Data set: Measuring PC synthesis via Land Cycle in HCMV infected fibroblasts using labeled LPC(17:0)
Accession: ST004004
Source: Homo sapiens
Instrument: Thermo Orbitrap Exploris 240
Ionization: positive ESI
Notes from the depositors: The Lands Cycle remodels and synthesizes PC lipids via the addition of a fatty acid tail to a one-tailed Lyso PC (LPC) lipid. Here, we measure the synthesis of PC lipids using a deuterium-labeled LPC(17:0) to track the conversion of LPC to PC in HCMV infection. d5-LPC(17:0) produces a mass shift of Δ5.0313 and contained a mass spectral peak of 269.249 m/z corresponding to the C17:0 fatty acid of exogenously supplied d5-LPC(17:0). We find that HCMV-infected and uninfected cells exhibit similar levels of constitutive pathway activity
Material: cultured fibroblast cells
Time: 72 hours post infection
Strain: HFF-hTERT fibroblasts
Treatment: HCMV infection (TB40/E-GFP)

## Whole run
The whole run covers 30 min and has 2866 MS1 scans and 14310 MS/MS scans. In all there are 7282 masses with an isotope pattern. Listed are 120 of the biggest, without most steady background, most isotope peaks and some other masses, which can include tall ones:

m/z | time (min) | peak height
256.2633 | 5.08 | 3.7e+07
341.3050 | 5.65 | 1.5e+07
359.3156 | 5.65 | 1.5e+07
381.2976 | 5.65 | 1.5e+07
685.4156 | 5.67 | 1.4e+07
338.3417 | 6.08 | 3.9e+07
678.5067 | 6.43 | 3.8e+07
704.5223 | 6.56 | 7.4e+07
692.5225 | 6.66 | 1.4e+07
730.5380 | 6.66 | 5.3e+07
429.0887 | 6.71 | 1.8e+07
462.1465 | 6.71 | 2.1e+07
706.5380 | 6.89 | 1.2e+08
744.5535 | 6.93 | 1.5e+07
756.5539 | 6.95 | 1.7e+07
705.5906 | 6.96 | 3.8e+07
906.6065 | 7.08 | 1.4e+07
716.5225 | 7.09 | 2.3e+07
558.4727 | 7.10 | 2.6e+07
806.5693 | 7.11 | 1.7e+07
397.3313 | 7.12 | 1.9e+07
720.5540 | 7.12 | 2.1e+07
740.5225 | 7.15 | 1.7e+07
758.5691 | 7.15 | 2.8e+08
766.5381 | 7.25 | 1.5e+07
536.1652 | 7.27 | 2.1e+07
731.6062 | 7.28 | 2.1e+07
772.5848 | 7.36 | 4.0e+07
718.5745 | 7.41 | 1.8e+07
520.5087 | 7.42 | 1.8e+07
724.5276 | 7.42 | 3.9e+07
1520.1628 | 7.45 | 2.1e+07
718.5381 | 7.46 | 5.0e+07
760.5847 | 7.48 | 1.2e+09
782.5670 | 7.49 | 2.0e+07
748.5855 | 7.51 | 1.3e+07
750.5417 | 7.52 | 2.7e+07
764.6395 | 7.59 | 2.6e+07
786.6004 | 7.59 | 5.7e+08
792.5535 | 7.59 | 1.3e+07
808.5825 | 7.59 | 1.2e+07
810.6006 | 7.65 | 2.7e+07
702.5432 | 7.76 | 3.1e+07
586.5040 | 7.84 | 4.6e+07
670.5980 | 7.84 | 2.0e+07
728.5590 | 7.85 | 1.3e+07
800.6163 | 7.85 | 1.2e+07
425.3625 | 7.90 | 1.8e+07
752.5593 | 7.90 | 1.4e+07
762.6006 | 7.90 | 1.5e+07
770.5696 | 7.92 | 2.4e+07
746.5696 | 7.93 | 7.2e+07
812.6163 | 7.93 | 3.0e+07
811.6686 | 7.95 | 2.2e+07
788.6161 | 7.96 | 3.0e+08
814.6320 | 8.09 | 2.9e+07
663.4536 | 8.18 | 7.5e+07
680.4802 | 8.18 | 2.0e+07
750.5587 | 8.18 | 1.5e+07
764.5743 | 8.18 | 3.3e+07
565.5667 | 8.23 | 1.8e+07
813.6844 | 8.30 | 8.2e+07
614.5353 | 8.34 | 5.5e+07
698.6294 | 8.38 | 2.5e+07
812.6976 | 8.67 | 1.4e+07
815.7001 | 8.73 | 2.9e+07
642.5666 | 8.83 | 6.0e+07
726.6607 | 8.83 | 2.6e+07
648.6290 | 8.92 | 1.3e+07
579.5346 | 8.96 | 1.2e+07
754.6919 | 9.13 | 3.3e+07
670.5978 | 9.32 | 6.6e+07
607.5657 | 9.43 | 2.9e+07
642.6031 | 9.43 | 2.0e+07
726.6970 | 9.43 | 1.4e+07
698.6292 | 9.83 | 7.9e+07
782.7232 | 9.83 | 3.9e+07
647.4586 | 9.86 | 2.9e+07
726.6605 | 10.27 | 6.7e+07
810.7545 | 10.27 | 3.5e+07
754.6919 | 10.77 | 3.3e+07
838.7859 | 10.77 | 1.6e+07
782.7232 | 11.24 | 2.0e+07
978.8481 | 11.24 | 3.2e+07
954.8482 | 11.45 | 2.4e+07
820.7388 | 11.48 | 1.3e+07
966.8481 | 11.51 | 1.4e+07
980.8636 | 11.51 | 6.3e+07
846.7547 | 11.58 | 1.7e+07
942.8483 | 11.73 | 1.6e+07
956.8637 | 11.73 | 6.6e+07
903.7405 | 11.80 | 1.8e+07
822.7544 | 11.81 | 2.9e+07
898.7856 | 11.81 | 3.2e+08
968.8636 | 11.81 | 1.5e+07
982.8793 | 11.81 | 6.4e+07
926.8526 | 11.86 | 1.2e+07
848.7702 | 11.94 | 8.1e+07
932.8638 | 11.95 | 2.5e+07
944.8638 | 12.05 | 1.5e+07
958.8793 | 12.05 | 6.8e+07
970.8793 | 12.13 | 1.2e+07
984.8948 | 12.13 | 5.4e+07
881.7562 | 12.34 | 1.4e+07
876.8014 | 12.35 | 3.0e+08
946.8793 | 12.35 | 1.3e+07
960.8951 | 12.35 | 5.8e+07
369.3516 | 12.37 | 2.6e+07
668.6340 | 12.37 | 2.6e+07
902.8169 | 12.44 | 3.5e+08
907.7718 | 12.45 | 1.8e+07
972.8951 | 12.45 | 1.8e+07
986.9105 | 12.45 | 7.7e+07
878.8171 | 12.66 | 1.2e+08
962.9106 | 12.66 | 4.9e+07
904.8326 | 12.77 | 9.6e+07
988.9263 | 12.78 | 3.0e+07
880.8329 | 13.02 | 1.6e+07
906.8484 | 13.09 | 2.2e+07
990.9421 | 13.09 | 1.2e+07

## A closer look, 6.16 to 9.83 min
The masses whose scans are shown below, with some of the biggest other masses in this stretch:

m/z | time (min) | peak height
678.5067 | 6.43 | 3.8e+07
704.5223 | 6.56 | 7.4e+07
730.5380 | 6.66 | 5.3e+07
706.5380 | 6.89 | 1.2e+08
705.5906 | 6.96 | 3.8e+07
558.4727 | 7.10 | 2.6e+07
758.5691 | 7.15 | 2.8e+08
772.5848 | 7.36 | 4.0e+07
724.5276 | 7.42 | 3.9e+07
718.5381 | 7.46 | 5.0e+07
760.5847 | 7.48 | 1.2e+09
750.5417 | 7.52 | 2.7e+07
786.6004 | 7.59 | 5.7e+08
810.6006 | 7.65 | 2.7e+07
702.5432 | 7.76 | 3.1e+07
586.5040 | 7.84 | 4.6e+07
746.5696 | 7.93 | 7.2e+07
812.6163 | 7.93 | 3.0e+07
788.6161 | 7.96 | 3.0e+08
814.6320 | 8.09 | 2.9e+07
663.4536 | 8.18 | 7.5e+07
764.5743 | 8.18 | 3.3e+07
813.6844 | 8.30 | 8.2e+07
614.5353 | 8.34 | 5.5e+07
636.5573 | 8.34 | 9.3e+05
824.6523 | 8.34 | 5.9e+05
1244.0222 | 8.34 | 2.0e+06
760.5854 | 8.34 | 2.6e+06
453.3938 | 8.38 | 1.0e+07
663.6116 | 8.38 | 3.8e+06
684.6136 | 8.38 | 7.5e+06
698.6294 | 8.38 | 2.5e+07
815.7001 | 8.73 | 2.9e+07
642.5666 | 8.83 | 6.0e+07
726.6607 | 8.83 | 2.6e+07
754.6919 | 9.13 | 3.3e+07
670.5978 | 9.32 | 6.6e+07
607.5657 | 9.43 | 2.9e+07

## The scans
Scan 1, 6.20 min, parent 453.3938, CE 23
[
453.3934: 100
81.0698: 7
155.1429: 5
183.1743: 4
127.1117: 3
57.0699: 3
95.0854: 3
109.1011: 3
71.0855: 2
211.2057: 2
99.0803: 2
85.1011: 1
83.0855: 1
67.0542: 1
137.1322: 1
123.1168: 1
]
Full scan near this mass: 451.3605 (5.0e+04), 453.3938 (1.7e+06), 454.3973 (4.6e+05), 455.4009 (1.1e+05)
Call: Assigned ions: 183.1743 C12H23O+, 155.1429 C10H19O+, 81.0698 C6H9+. The ion is C28H53O4+. May be an in-source fragment.

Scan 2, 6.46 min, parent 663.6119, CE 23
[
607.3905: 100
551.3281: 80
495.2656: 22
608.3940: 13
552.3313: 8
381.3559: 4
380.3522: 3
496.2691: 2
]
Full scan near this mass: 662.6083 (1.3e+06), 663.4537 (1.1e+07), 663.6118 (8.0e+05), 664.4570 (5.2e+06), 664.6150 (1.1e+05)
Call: The ion is C42H80NO4+. What was isolated is the M+1 isotope of that ion. The spectrum may be mixed.

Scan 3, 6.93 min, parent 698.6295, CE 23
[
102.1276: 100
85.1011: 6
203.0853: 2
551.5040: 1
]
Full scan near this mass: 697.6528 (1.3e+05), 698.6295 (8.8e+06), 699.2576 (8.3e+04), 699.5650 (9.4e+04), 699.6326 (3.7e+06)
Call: Best ion formula, uncertain: C42H84NO6+.

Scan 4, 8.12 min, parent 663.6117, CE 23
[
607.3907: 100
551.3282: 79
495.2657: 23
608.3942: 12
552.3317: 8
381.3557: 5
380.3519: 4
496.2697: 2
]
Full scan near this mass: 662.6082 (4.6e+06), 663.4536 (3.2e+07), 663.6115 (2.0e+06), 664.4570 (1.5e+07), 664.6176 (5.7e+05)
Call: The ion is C42H80NO4+. What was isolated is the M+1 isotope of that ion. The spectrum may be mixed.

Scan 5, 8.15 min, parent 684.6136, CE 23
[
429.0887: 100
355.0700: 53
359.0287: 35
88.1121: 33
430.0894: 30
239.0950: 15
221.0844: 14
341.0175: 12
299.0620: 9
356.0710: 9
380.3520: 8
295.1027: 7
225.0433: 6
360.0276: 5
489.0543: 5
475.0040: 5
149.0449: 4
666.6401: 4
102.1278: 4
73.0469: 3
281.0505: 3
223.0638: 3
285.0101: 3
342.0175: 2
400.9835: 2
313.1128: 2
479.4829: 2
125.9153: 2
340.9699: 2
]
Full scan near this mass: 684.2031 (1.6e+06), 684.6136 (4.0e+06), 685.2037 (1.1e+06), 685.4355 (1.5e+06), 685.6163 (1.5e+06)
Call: Reads as siloxane background ion.

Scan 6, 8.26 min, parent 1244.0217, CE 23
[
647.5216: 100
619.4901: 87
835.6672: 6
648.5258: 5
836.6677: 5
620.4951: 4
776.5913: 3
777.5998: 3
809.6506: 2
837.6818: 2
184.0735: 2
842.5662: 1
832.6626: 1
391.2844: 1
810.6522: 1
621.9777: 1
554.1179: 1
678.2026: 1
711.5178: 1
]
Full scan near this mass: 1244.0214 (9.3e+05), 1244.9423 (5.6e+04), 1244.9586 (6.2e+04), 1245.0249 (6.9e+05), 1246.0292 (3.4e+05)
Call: Best ion formula, uncertain: C74H140NaO12+. This ion alone may not settle the call. Some main peaks are unassigned, so the spectrum may be mixed.

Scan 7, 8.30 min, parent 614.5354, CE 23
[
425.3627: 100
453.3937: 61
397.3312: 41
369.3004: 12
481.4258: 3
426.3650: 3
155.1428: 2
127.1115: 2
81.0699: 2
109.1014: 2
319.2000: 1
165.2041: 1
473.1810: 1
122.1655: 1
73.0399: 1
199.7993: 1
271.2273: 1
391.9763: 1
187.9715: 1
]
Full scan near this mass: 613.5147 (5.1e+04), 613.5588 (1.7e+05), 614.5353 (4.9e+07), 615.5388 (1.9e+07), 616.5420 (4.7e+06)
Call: Assigned product ions: 453.3937 C28H53O4+, 425.3627 C26H49O4+, 397.3312 C24H45O4+, 369.3004 C22H41O4+. C36H72NO6+; most likely C36H68O6 as [M+NH4]+. No structure assigned. Class: Glycerolipids.

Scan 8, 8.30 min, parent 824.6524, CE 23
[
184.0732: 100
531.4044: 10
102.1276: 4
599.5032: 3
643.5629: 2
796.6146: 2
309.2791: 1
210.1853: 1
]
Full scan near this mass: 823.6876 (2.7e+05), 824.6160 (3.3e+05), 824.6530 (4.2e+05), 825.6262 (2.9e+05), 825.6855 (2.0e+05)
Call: C48H91NO7P+; most likely C48H90NO7P as [M+H]+. No structure assigned. Class: Glycerophospholipids. The spectrum may be mixed.

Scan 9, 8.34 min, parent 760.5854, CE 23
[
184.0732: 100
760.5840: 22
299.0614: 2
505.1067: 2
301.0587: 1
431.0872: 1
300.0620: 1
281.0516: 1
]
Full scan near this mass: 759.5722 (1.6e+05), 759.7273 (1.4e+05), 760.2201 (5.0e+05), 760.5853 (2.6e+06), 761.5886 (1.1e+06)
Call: [M+H]+ of PC 34:1, C42H82NO8P (rule-based lipid annotation). Only the total of carbons and double bonds is known.

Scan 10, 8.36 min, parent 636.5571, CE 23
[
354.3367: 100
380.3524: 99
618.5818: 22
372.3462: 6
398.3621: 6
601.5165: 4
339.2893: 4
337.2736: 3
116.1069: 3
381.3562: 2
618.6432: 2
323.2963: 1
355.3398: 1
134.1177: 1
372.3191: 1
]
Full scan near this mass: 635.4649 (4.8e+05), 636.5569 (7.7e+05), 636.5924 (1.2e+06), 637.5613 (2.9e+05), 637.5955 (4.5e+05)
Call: Fragments: 380.3524 C24H46NO2+, 372.3462 C22H46NO3+, 354.3367 C22H44NO2+. Best ion formula, uncertain: C39H74NO5+. Class: Glycerolipids. The spectrum may be mixed.

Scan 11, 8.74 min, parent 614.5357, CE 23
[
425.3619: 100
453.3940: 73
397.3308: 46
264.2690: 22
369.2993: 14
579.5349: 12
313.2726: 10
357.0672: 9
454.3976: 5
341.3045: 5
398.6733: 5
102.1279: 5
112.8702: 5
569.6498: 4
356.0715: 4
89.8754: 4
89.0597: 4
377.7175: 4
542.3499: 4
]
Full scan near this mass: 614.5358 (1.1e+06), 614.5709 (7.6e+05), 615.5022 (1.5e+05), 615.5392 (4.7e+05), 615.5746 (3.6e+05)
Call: Fragments: 453.3940 C28H53O4+, 425.3619 C26H49O4+, 397.3308 C24H45O4+, 369.2993 C22H41O4+, 313.2726 C19H37O3+, 264.2690 C18H34N+. The ion is C36H72NO6+. Class: Glycerolipids.

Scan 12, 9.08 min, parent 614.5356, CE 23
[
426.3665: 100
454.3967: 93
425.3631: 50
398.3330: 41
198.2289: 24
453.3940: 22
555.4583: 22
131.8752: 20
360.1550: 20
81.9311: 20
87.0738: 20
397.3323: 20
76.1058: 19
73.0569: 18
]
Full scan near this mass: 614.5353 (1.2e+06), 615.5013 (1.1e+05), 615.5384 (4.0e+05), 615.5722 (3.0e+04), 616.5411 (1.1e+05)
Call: Fragments: 453.3940 C28H53O4+, 425.3631 C26H49O4+. Best ion formula, uncertain: C36H72NO6+. Some main peaks are unassigned, so the spectrum may be mixed.

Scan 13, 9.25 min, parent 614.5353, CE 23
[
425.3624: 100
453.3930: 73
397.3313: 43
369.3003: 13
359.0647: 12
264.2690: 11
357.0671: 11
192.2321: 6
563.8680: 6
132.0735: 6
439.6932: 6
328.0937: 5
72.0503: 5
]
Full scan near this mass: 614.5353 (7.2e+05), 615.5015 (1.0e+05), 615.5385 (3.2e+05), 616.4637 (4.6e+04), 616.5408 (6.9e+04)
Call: Fragment formulas: 453.3930 C28H53O4+, 425.3624 C26H49O4+. C36H72NO6+; most likely C36H68O6 as [M+NH4]+. No structure assigned. Class: Glycerolipids.

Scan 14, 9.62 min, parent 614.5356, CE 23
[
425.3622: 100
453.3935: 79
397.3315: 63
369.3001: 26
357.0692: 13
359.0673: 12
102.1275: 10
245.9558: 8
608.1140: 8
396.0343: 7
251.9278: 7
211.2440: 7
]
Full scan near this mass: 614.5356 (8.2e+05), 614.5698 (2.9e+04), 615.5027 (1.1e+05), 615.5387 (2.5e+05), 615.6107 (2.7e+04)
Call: Assigned product ions: 453.3935 C28H53O4+, 425.3622 C26H49O4+, 397.3315 C24H45O4+, 369.3001 C22H41O4+. C36H72NO6+; most likely C36H68O6 as [M+NH4]+. No structure assigned. Class: Glycerolipids.

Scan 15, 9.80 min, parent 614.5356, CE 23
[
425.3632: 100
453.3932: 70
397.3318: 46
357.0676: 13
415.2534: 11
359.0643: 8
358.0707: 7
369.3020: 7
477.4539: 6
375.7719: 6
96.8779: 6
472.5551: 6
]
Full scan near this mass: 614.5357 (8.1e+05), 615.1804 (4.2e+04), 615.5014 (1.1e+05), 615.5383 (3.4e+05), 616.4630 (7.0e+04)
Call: Fragments: 453.3932 C28H53O4+, 425.3632 C26H49O4+, 397.3318 C24H45O4+. C36H72NO6+; most likely C36H68O6 as [M+NH4]+. No structure assigned. Class: Glycerolipids.

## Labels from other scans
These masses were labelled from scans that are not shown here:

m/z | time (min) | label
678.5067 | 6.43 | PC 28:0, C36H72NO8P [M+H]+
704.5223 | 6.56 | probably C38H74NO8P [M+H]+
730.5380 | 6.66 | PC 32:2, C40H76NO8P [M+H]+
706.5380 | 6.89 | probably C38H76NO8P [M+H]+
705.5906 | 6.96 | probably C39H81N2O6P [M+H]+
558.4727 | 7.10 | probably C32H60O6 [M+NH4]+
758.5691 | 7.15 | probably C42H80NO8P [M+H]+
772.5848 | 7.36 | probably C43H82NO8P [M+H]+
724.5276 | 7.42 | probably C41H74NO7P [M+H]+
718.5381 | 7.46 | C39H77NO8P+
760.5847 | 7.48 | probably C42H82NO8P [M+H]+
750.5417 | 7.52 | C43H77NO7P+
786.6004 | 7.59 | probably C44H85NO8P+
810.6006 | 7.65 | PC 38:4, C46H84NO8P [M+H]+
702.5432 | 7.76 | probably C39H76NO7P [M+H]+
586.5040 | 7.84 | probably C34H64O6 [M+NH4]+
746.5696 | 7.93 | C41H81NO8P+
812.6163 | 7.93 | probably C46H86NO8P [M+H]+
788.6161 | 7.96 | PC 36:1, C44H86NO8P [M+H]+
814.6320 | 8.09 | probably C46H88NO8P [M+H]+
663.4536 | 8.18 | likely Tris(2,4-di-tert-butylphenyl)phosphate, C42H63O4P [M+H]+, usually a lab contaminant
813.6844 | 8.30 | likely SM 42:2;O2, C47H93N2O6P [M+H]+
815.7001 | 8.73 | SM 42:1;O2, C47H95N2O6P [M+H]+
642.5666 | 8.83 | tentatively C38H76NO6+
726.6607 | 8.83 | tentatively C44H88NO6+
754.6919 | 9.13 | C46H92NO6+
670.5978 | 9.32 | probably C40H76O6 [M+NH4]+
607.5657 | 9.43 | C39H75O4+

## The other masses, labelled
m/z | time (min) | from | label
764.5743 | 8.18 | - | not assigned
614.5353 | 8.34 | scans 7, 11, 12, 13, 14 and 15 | probably C36H68O6 [M+NH4]+
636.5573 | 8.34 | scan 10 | tentatively C39H74NO5+ (the spectrum may be mixed)
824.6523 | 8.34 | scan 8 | probably C48H90NO7P [M+H]+ (the spectrum may be mixed)
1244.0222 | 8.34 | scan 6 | tentatively C74H140NaO12+ (the spectrum may be mixed)
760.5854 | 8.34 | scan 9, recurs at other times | PC 34:1, C42H82NO8P [M+H]+ (perhaps background, or a peak's tail)
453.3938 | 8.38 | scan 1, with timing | C28H53O4+, probably an in-source fragment of the molecule that gives 614.5353 (C36H68O6)
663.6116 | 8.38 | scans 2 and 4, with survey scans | probably an isotope peak of 662.6082
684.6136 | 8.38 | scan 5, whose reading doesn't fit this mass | not assigned
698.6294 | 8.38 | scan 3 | tentatively C42H84NO6+

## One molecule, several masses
- At 8.34 min, 2 masses probably come from one molecule, C36H68O6: 614.5353 [M+NH4]+ and 453.3938 fragment.